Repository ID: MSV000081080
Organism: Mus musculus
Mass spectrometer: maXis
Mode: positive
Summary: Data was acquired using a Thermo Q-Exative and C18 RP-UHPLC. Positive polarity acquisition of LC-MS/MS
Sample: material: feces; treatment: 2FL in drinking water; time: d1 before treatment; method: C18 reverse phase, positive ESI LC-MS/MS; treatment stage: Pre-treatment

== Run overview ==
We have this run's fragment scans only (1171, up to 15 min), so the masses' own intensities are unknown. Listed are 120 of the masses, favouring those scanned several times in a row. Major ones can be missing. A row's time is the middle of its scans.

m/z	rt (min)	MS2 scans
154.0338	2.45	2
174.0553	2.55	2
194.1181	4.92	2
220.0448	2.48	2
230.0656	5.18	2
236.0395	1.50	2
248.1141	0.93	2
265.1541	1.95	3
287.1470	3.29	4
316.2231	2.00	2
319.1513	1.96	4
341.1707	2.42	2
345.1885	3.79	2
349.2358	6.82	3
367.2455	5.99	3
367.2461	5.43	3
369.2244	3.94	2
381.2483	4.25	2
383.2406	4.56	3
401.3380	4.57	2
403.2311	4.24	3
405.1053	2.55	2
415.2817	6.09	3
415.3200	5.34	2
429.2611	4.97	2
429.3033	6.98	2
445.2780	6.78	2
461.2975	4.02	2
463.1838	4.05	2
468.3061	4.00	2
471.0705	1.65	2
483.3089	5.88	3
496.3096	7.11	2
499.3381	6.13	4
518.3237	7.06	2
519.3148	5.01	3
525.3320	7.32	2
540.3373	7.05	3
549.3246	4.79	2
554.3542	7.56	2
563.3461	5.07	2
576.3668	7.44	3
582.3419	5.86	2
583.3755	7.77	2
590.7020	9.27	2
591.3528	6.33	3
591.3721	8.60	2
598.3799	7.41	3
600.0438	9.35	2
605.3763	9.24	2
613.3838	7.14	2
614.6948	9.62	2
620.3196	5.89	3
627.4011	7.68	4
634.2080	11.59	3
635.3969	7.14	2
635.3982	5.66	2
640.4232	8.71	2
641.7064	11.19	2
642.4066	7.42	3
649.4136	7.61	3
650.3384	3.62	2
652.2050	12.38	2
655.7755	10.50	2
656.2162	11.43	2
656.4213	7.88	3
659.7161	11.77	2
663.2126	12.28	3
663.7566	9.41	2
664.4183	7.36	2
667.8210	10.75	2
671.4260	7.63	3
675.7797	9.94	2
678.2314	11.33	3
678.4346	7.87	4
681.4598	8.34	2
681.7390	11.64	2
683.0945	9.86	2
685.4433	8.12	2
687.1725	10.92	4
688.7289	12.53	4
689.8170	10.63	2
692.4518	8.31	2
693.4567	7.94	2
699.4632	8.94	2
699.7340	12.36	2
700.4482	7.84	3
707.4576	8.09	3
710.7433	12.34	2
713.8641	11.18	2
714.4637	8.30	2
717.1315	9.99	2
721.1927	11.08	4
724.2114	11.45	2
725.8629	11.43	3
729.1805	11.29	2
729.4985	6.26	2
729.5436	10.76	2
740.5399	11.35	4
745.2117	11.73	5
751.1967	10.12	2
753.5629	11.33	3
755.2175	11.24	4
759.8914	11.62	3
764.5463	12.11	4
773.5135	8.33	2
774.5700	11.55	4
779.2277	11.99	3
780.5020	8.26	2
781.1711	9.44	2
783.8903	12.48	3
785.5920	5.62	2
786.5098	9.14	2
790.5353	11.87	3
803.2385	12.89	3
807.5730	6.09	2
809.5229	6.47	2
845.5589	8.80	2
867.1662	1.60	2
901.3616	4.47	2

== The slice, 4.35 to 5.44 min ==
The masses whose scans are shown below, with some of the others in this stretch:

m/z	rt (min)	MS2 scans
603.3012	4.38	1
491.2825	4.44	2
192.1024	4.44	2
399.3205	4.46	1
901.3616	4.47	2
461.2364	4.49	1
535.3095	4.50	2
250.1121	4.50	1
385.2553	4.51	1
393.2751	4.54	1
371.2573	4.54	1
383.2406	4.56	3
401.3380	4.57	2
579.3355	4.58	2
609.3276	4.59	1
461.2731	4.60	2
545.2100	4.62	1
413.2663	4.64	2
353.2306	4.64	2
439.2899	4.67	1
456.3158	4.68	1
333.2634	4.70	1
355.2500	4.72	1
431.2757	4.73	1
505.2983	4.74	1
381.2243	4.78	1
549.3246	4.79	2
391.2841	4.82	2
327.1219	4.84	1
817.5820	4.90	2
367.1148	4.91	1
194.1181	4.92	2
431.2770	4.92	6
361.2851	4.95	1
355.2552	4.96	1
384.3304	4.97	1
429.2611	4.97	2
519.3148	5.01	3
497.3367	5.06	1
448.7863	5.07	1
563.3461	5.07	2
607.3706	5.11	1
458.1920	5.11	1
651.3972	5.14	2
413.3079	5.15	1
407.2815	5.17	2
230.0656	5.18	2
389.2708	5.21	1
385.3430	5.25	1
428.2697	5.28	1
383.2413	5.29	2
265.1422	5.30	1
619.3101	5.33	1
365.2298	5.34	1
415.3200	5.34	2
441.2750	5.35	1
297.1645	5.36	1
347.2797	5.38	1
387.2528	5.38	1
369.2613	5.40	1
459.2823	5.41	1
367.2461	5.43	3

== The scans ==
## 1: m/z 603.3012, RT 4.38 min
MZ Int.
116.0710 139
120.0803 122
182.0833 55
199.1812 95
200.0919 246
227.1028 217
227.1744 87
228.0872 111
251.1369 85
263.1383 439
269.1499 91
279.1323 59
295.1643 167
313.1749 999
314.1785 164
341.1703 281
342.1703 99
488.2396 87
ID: Best ion formula, uncertain: C30H43N4O9+.
Annotated peaks: 116.0710 C5H10NO2+; 120.0803 C8H10N+; 199.1812 C11H23N2O+; 200.0919 C9H14NO4+; 227.1028 C10H15N2O4+; 227.1744 C12H23N2O2+; 228.0872 C10H14NO5+; 263.1383 C14H19N2O3+; 269.1499 C13H21N2O4+; 295.1643 C15H23N2O4+; 313.1749 C15H25N2O5+; 341.1703 C16H25N2O6+; 342.1703 C20H24NO4+; 488.2396 C25H34N3O7+

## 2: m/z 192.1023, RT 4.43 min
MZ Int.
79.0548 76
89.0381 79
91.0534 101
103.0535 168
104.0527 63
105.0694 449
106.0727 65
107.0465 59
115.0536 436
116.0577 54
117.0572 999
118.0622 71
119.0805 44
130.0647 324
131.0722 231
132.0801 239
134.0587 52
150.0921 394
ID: Ion formula C11H14NO2+; adduct and structure open.
Annotated peaks: 79.0548 C6H7+; 89.0381 C7H5+; 91.0534 C7H7+; 103.0535 C8H7+ loss of C3H7NO2; 105.0694 C8H9+ loss of C3H5NO2; 115.0536 C9H7+ loss of C2H7NO2; 130.0647 C9H8N+ loss of C2H6O2; 132.0801 C9H10N+ loss of C2H4O2; 150.0921 C9H12NO+ loss of C2H2O

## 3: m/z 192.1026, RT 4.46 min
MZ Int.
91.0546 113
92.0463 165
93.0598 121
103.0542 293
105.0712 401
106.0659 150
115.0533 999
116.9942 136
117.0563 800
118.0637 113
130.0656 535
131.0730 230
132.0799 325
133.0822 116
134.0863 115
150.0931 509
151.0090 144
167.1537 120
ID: Ion formula C11H14NO2+; adduct and structure open.
Annotated peaks: 91.0546 C7H7+; 103.0542 C8H7+ loss of C3H7NO2; 105.0712 C8H9+ loss of C3H5NO2; 106.0659 C7H8N+ loss of C4H6O2; 115.0533 C9H7+ loss of C2H7NO2; 130.0656 C9H8N+ loss of C2H6O2; 132.0799 C9H10N+ loss of C2H4O2

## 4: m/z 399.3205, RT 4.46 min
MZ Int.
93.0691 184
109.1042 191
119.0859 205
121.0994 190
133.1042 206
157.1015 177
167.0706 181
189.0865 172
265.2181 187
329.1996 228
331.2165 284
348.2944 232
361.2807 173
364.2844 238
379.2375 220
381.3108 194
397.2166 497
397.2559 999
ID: Best ion formula, uncertain: C22H43N2O4+. This ion alone may not settle the call.

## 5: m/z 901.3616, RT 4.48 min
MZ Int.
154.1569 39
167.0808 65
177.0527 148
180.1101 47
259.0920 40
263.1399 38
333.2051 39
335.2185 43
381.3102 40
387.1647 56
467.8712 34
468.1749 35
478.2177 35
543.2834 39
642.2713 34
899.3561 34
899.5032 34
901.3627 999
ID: Best ion formula, uncertain: C48H54N4NaO12+. This ion alone may not settle the call.
Annotated peaks: 167.0808 C8H11N2O2+; 177.0527 C8H10NaO3+; 180.1101 C7H15N3NaO+; 901.3627 C48H54N4NaO12+ (precursor)

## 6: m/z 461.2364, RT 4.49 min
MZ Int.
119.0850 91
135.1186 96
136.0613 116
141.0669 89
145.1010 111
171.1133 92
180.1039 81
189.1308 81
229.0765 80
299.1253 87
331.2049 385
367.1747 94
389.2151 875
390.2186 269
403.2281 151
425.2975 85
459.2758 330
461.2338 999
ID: Fragments with one fitting formula: 145.1010 C11H13+.

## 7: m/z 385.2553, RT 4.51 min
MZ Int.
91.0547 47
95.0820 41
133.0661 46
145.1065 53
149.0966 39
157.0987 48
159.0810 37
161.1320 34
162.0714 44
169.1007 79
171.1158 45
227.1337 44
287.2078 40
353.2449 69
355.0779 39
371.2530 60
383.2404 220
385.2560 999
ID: Fragments with one fitting formula: 91.0547 C7H7+. Commonly read as 91.0547 (benzyl or tropylium), though other structures fit.

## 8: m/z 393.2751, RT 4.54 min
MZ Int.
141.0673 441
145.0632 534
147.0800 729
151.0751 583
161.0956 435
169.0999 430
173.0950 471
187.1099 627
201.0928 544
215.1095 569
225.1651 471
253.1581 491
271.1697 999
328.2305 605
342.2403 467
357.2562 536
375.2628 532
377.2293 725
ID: Best ion formula, uncertain: C22H37N2O4+. This scan alone may not settle the call.
Annotated peaks: 147.0800 C10H11O+; 151.0751 C9H11O2+; 161.0956 C11H13O+; 169.0999 C13H13+; 173.0950 C12H13O+; 201.0928 C13H13O2+; 357.2562 C22H33N2O2+ loss of 2 H2O; 375.2628 C22H35N2O3+ loss of H2O

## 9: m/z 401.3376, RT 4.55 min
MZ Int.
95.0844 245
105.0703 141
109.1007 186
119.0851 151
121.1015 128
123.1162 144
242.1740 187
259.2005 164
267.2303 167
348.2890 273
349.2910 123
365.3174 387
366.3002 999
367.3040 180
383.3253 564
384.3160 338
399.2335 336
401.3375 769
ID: Likely formula C22H44N2O4 ([M+H]+, ion C22H45N2O4+).
Annotated peaks: 95.0844 C7H11+; 105.0703 C8H9+; 109.1007 C8H13+; 119.0851 C9H11+; 121.1015 C9H13+; 123.1162 C9H15+; 242.1740 C13H24NO3+; 259.2005 C13H27N2O3+; 267.2303 C17H31O2+; 348.2890 C22H38NO2+ loss of 2 H2O + NH3; 365.3174 C22H41N2O2+ loss of 2 H2O; 366.3002 C22H40NO3+ loss of H2O + NH3; 383.3253 C22H43N2O3+ loss of H2O; 401.3375 C22H45N2O4+ (precursor)

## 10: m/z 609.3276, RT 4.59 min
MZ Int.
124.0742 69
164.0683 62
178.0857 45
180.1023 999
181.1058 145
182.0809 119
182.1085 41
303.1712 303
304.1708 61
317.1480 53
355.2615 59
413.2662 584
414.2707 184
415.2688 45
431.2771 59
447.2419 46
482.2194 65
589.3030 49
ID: Likely formula C33H44N4O7 ([M+H]+, ion C33H45N4O7+). Likely class: Tetrapyrroles and derivatives. This scan alone may not settle the call.
Structure candidates for C33H44N4O7 [M+H]+, most likely first: CCC1=C(C)C(Cc2[nH]c(Cc3[nH]c(CC4NC(=O)C(C)=C4CCO)c(C)c3CCC(=O)O)c(CCC(=O)O)c2C)NC1=O, p=0.25; CC=C1C(=O)NC(Cc2[nH]c(Cc3[nH]c(=CC4NC(=O)C(C)C4CC)c(=CO)c3CCC(=O)O)c(CCC(=O)O)c2C)C1C, p=0.03; CCC1C(=O)NC(Cc2[nH]c(Cc3[nH]c(C=C4NC(=O)C(C)C4CC)c(C)c3CCC(=O)O)c(CCC(=O)O)c2C)C1=CO, p=0.03; not listed, p=0.69
Annotated peaks: 178.0857 C10H12NO2+; 180.1023 C10H14NO2+; 182.0809 C9H12NO3+; 303.1712 C17H23N2O3+; 304.1708 C21H22NO+; 482.2194 C27H32NO7+

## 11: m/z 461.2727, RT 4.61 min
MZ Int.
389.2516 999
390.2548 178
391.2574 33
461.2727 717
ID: Likely formula C21H42O9 ([M+Na]+, ion C21H42NaO9+).
Structure candidates for C21H42O9 [M+Na]+, most likely first: CC(O)COC(C)COC(C)COC(C)COC(C)COC(C)COCCC(=O)O, p=0.24; CC(O)COC(C)COC(C)COC(C)COC(C)COC(C)COC(C)C(=O)O (in silico), p=0.11; not listed, p=0.65

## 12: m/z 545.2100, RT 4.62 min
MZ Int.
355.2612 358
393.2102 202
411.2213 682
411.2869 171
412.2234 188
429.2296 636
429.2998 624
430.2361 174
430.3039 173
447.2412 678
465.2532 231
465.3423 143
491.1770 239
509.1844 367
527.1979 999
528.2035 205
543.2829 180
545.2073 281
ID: Neutral losses: H2O to 527.1979, 3 H2O to 491.1770, SO3 to 465.2532.

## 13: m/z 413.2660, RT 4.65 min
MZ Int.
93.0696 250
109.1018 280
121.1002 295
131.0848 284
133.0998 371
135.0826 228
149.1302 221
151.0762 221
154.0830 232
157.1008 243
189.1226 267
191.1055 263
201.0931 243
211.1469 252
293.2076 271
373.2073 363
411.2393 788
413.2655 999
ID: Best ion formula, uncertain: C24H38NaO4+. This scan alone may not settle the call.

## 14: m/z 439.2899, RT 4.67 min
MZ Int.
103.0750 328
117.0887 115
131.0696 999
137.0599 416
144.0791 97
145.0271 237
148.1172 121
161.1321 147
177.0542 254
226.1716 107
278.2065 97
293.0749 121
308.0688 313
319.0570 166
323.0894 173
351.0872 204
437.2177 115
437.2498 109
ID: Comes out with scan 11, and together they fit one molecule, C21H42O9, as [M+Na]+ there and [M+H]+ here. From this scan alone: Candidate ion formulas, none certain: C21H43O9+, score 0.18.

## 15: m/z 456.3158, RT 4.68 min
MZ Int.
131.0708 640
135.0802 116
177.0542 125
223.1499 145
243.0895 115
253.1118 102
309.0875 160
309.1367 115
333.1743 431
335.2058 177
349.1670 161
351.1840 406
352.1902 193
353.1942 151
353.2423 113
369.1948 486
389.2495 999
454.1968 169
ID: Appears at about the same time as scan 11, and the two masses fit one molecule, C21H42O9, as [M+Na]+ there and [M+NH4]+ here. So this ion is probably C21H46NO9+.

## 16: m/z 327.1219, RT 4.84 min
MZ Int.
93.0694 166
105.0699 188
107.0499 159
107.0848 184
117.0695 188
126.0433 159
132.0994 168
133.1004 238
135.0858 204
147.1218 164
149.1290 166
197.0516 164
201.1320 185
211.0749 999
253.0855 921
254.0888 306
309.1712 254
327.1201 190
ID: Fragments with one fitting formula: 105.0699 C8H9+.

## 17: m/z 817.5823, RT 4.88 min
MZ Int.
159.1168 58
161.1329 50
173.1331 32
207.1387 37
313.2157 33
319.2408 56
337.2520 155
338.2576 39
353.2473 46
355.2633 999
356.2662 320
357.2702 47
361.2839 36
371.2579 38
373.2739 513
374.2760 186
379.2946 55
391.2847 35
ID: Ion formula C48H81O10+; adduct and structure open. Likely class: Steroids and steroid derivatives.
Annotated peaks: 159.1168 C12H15+; 161.1329 C12H17+; 319.2408 C24H31+; 337.2520 C24H33O+; 353.2473 C24H33O2+; 355.2633 C24H35O2+; 373.2739 C24H37O3+

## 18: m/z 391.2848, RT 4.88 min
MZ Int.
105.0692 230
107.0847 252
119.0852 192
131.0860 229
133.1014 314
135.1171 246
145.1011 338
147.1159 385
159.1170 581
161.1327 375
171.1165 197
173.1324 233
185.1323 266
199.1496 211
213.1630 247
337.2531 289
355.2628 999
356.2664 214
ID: Ion formula C24H39O4+; adduct and structure open. Likely class: Steroids and steroid derivatives. May be an in-source fragment.
Annotated peaks: 105.0692 C8H9+; 107.0847 C8H11+; 119.0852 C9H11+; 131.0860 C10H11+; 133.1014 C10H13+; 135.1171 C10H15+; 145.1011 C11H13+; 147.1159 C11H15+; 159.1170 C12H15+; 161.1327 C12H17+; 171.1165 C13H15+; 173.1324 C13H17+; 185.1323 C14H17+; 199.1496 C15H19+; 213.1630 C16H21+; 337.2531 C24H33O+ loss of 3 H2O; 355.2628 C24H35O2+ loss of 2 H2O

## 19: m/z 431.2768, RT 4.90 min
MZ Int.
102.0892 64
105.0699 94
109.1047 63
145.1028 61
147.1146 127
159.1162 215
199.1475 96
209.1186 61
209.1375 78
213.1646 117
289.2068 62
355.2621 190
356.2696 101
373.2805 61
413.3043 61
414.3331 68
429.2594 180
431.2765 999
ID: [M+Na]+ of C24H40O5: Muricholic acid, CC(CCC(=O)O)C1CCC2C3C(O)C(O)C4CC(O)CCC4(C)C3CCC12C, or an isomer much like it. Likely class: Steroids and steroid derivatives.
Structure candidates for C24H40O5 [M+Na]+, most likely first: Muricholic acid, CC(CCC(=O)O)C1CCC2C3C(O)C(O)C4CC(O)CCC4(C)C3CCC12C, p=0.20; 3beta,5alpha,6beta-Trihydroxycholan-24-oic Acid, CC(CCC(=O)O)C1CCC2C3CC(O)C4(O)CC(O)CCC4(C)C3CCC12C, p=0.12; 3alpha,11beta,12beta-Trihydroxy-5beta-cholan-24-oic Acid, CC(CCC(=O)O)C1CCC2C3CCC4CC(O)CCC4(C)C3C(O)C(O)C12C, p=0.12; cholic acid, CC(CCC(=O)O)C1CCC2C3C(O)CC4CC(O)CCC4(C)C3CC(O)C12C, p=0.08; 1,3,12-Trihydroxycholan-24-oic acid, CC(CCC(=O)O)C1CCC2C3CCC4CC(O)CC(O)C4(C)C3CC(O)C12C, p=0.07; not listed, p=0.41
Annotated peaks: 105.0699 C8H9+; 159.1162 C12H15+; 209.1186 C12H17O3+; 209.1375 C9H21O5+; 213.1646 C16H21+; 431.2765 C24H40NaO5+ (precursor)

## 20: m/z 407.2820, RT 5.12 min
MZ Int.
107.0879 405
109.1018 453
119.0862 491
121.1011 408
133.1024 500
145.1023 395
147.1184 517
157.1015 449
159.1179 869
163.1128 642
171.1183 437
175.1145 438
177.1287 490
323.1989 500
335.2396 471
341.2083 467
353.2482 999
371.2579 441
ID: Best ion formula, uncertain: C24H39O5+. Likely class: Steroids and steroid derivatives.
Annotated peaks: 109.1018 C8H13+; 119.0862 C9H11+; 121.1011 C9H13+; 133.1024 C10H13+; 145.1023 C11H13+; 157.1015 C12H13+; 159.1179 C12H15+; 163.1128 C11H15O+; 171.1183 C13H15+; 177.1287 C12H17O+; 323.1989 C22H27O2+; 335.2396 C24H31O+; 353.2482 C24H33O2+ loss of 3 H2O; 371.2579 C24H35O3+ loss of 2 H2O

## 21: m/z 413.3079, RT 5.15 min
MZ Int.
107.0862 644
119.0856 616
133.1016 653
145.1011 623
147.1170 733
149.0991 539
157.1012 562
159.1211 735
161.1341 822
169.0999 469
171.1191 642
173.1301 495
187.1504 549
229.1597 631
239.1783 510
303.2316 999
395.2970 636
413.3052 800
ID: Ion formula C27H41O3+; adduct and structure open. Likely class: Steroids and steroid derivatives. This scan alone may not settle the call.
Structure candidates for C27H44O5 [M+H-2H2O]+, most likely first: 7beta,12alpha-Dihydroxy-3-oxo-5beta-cholestan-26-oic acid, CC(CCCC(C)C1CCC2C3C(O)CC4CC(=O)CCC4(C)C3CC(O)C12C)C(=O)O, p=0.12; not listed, p=0.88
Annotated peaks: 107.0862 C8H11+; 119.0856 C9H11+; 133.1016 C10H13+; 145.1011 C11H13+; 147.1170 C11H15+; 157.1012 C12H13+; 169.0999 C13H13+; 229.1597 C16H21O+; 239.1783 C18H23+; 303.2316 C20H31O2+; 395.2970 C27H39O2+ loss of H2O; 413.3052 C27H41O3+ (precursor)

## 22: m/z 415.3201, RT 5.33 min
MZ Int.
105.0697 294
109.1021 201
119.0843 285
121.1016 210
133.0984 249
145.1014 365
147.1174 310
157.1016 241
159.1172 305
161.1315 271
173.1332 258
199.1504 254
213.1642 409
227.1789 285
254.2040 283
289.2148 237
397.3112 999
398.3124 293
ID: Ion formula C27H43O3+; adduct and structure open. Likely class: Steroids and steroid derivatives.
Annotated peaks: 105.0697 C8H9+; 109.1021 C8H13+; 119.0843 C9H11+; 121.1016 C9H13+; 145.1014 C11H13+; 147.1174 C11H15+; 157.1016 C12H13+; 159.1172 C12H15+; 161.1315 C12H17+; 173.1332 C13H17+; 213.1642 C16H21+; 227.1789 C17H23+; 289.2148 C19H29O2+; 397.3112 C27H41O2+ loss of H2O

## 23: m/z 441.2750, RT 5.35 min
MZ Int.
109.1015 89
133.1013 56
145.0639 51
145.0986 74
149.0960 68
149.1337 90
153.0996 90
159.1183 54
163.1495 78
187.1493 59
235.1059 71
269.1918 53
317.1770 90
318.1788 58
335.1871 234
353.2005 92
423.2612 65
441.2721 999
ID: Fragments with one fitting formula: 163.1495 C12H19+, 149.1337 C11H17+, 133.1013 C10H13+, 109.1015 C8H13+.

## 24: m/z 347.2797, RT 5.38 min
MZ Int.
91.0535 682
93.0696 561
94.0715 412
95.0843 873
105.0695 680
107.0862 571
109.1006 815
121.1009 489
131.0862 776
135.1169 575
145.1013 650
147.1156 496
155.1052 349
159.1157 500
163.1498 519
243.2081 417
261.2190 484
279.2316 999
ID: Ion formula C19H39O5+; adduct and structure open. Likely class: Fatty Acyls. This scan alone may not settle the call.
Annotated peaks: 91.0535 C7H7+; 93.0696 C7H9+; 95.0843 C7H11+; 105.0695 C8H9+; 107.0862 C8H11+; 109.1006 C8H13+; 121.1009 C9H13+; 131.0862 C10H11+; 135.1169 C10H15+; 145.1013 C11H13+; 147.1156 C11H15+; 159.1157 C12H15+; 279.2316 C18H31O2+

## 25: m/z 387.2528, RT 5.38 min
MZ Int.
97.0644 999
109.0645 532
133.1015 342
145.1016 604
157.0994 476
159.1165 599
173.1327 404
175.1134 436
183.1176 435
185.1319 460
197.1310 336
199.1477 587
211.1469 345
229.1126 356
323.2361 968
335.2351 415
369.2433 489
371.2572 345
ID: Ion formula C24H35O4+; adduct and structure open. Likely class: Steroids and steroid derivatives.
Structure candidates for C24H34O4 [M+H]+, most likely first: 3,12-Dioxochol-4-en-24-oic Acid, CC(CCC(=O)O)C1CCC2C3CCC4=CC(=O)CCC4(C)C3CC(=O)C12C, p=0.20; CC12CCC(=O)C=C1CCC1C2CCC2(C)C1C1CCC1C2(O)CCC(=O)O, p=0.09; CC(C=CC(=O)O)C1CCC2C3C(O)CC4=CC(=O)CCC4(C)C3CCC12C (in silico), p=0.07; not listed, p=0.64
Annotated peaks: 97.0644 C6H9O+; 109.0645 C7H9O+; 133.1015 C10H13+; 145.1016 C11H13+; 159.1165 C12H15+; 173.1327 C13H17+; 183.1176 C14H15+; 185.1319 C14H17+; 197.1310 C15H17+; 199.1477 C15H19+; 211.1469 C16H19+; 323.2361 C23H31O+ loss of CH2O2 + H2O; 369.2433 C24H33O3+ loss of H2O

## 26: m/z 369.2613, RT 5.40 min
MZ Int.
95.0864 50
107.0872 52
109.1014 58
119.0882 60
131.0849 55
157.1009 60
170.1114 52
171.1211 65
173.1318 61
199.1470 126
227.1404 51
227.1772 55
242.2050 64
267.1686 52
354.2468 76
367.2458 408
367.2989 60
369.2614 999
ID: Best ion formula, uncertain: C21H37O5+. This scan alone may not settle the call.

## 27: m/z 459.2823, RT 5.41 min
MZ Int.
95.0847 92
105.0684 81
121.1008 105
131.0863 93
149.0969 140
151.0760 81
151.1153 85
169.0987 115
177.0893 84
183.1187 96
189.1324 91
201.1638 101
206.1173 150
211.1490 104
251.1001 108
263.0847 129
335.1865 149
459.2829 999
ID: Best ion formula, uncertain: C24H40N2NaO5+. This ion alone may not settle the call.
Annotated peaks: 95.0847 C7H11+; 121.1008 C9H13+; 131.0863 C10H11+; 149.0969 C10H13O+; 151.0760 C9H11O2+; 177.0893 C9H14NaO2+; 201.1638 C15H21+; 206.1173 C12H16NO2+; 211.1490 C16H19+; 251.1001 C10H16N2NaO4+; 335.1865 C19H27O5+; 459.2829 C24H40N2NaO5+ (precursor)

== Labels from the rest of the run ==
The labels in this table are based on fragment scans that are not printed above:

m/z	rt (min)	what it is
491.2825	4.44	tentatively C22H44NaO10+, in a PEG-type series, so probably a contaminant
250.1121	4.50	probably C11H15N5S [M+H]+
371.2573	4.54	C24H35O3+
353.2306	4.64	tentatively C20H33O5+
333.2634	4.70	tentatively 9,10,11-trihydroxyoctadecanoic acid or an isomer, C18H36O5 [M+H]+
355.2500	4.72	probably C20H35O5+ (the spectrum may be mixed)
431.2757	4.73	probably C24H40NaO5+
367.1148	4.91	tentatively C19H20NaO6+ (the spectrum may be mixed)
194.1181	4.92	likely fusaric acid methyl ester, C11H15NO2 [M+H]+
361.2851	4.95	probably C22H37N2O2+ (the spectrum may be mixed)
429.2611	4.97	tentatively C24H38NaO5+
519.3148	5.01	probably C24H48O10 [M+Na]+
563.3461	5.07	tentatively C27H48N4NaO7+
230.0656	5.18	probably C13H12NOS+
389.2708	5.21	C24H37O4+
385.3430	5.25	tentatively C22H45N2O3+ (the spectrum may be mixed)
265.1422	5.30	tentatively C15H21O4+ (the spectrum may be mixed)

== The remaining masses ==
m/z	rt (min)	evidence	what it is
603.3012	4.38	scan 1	tentatively C30H43N4O9+
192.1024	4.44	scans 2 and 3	C11H14NO2+
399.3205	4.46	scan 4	tentatively C22H43N2O4+
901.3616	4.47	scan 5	tentatively C48H54N4NaO12+
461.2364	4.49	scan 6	not assigned
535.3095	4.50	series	likely an ethoxylated polymer, in a series with steps of C2H4O
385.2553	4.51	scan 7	not assigned
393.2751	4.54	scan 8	tentatively C22H37N2O4+
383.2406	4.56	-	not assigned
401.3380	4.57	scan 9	probably C22H44N2O4 [M+H]+
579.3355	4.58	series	likely an ethoxylated polymer, in a series with steps of C2H4O
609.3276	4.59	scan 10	probably C33H44N4O7 [M+H]+
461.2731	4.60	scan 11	probably C21H42O9 [M+Na]+
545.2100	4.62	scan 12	not assigned
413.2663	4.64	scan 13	tentatively C24H38NaO4+
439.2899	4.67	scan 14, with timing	probably [M+H]+ of the molecule that gives 461.2731 (C21H42O9)
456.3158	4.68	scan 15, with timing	probably [M+NH4]+ of the molecule that gives 461.2731 (C21H42O9)
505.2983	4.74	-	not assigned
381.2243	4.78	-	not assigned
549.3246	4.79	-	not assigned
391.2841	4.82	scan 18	C24H39O4+
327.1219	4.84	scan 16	not assigned
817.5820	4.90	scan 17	C48H81O10+
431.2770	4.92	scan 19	Muricholic acid or an isomer, C24H40O5 [M+Na]+
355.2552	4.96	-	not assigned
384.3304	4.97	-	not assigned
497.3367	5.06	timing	probably [M+H]+ of the molecule that gives 519.3148 (C24H48O10)
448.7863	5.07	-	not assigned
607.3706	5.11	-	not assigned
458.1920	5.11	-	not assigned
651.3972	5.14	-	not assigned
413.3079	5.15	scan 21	probably C27H41O3+
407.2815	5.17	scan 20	tentatively C24H39O5+
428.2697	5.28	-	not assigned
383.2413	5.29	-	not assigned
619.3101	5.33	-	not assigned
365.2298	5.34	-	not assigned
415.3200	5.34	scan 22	C27H43O3+
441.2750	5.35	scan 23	not assigned
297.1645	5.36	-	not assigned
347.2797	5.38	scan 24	probably C19H39O5+
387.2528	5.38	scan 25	C24H35O4+
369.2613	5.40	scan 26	tentatively C21H37O5+
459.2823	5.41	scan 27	tentatively C24H40N2NaO5+
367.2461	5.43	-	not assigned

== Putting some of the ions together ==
- At 4.60 min, 3 masses probably come from one molecule, C21H42O9: 461.2731 [M+Na]+, 439.2899 [M+H]+ and 456.3158 [M+NH4]+.
- At 5.01 min, 2 masses probably come from one molecule, C24H48O10: 519.3148 [M+Na]+ and 497.3367 [M+H]+.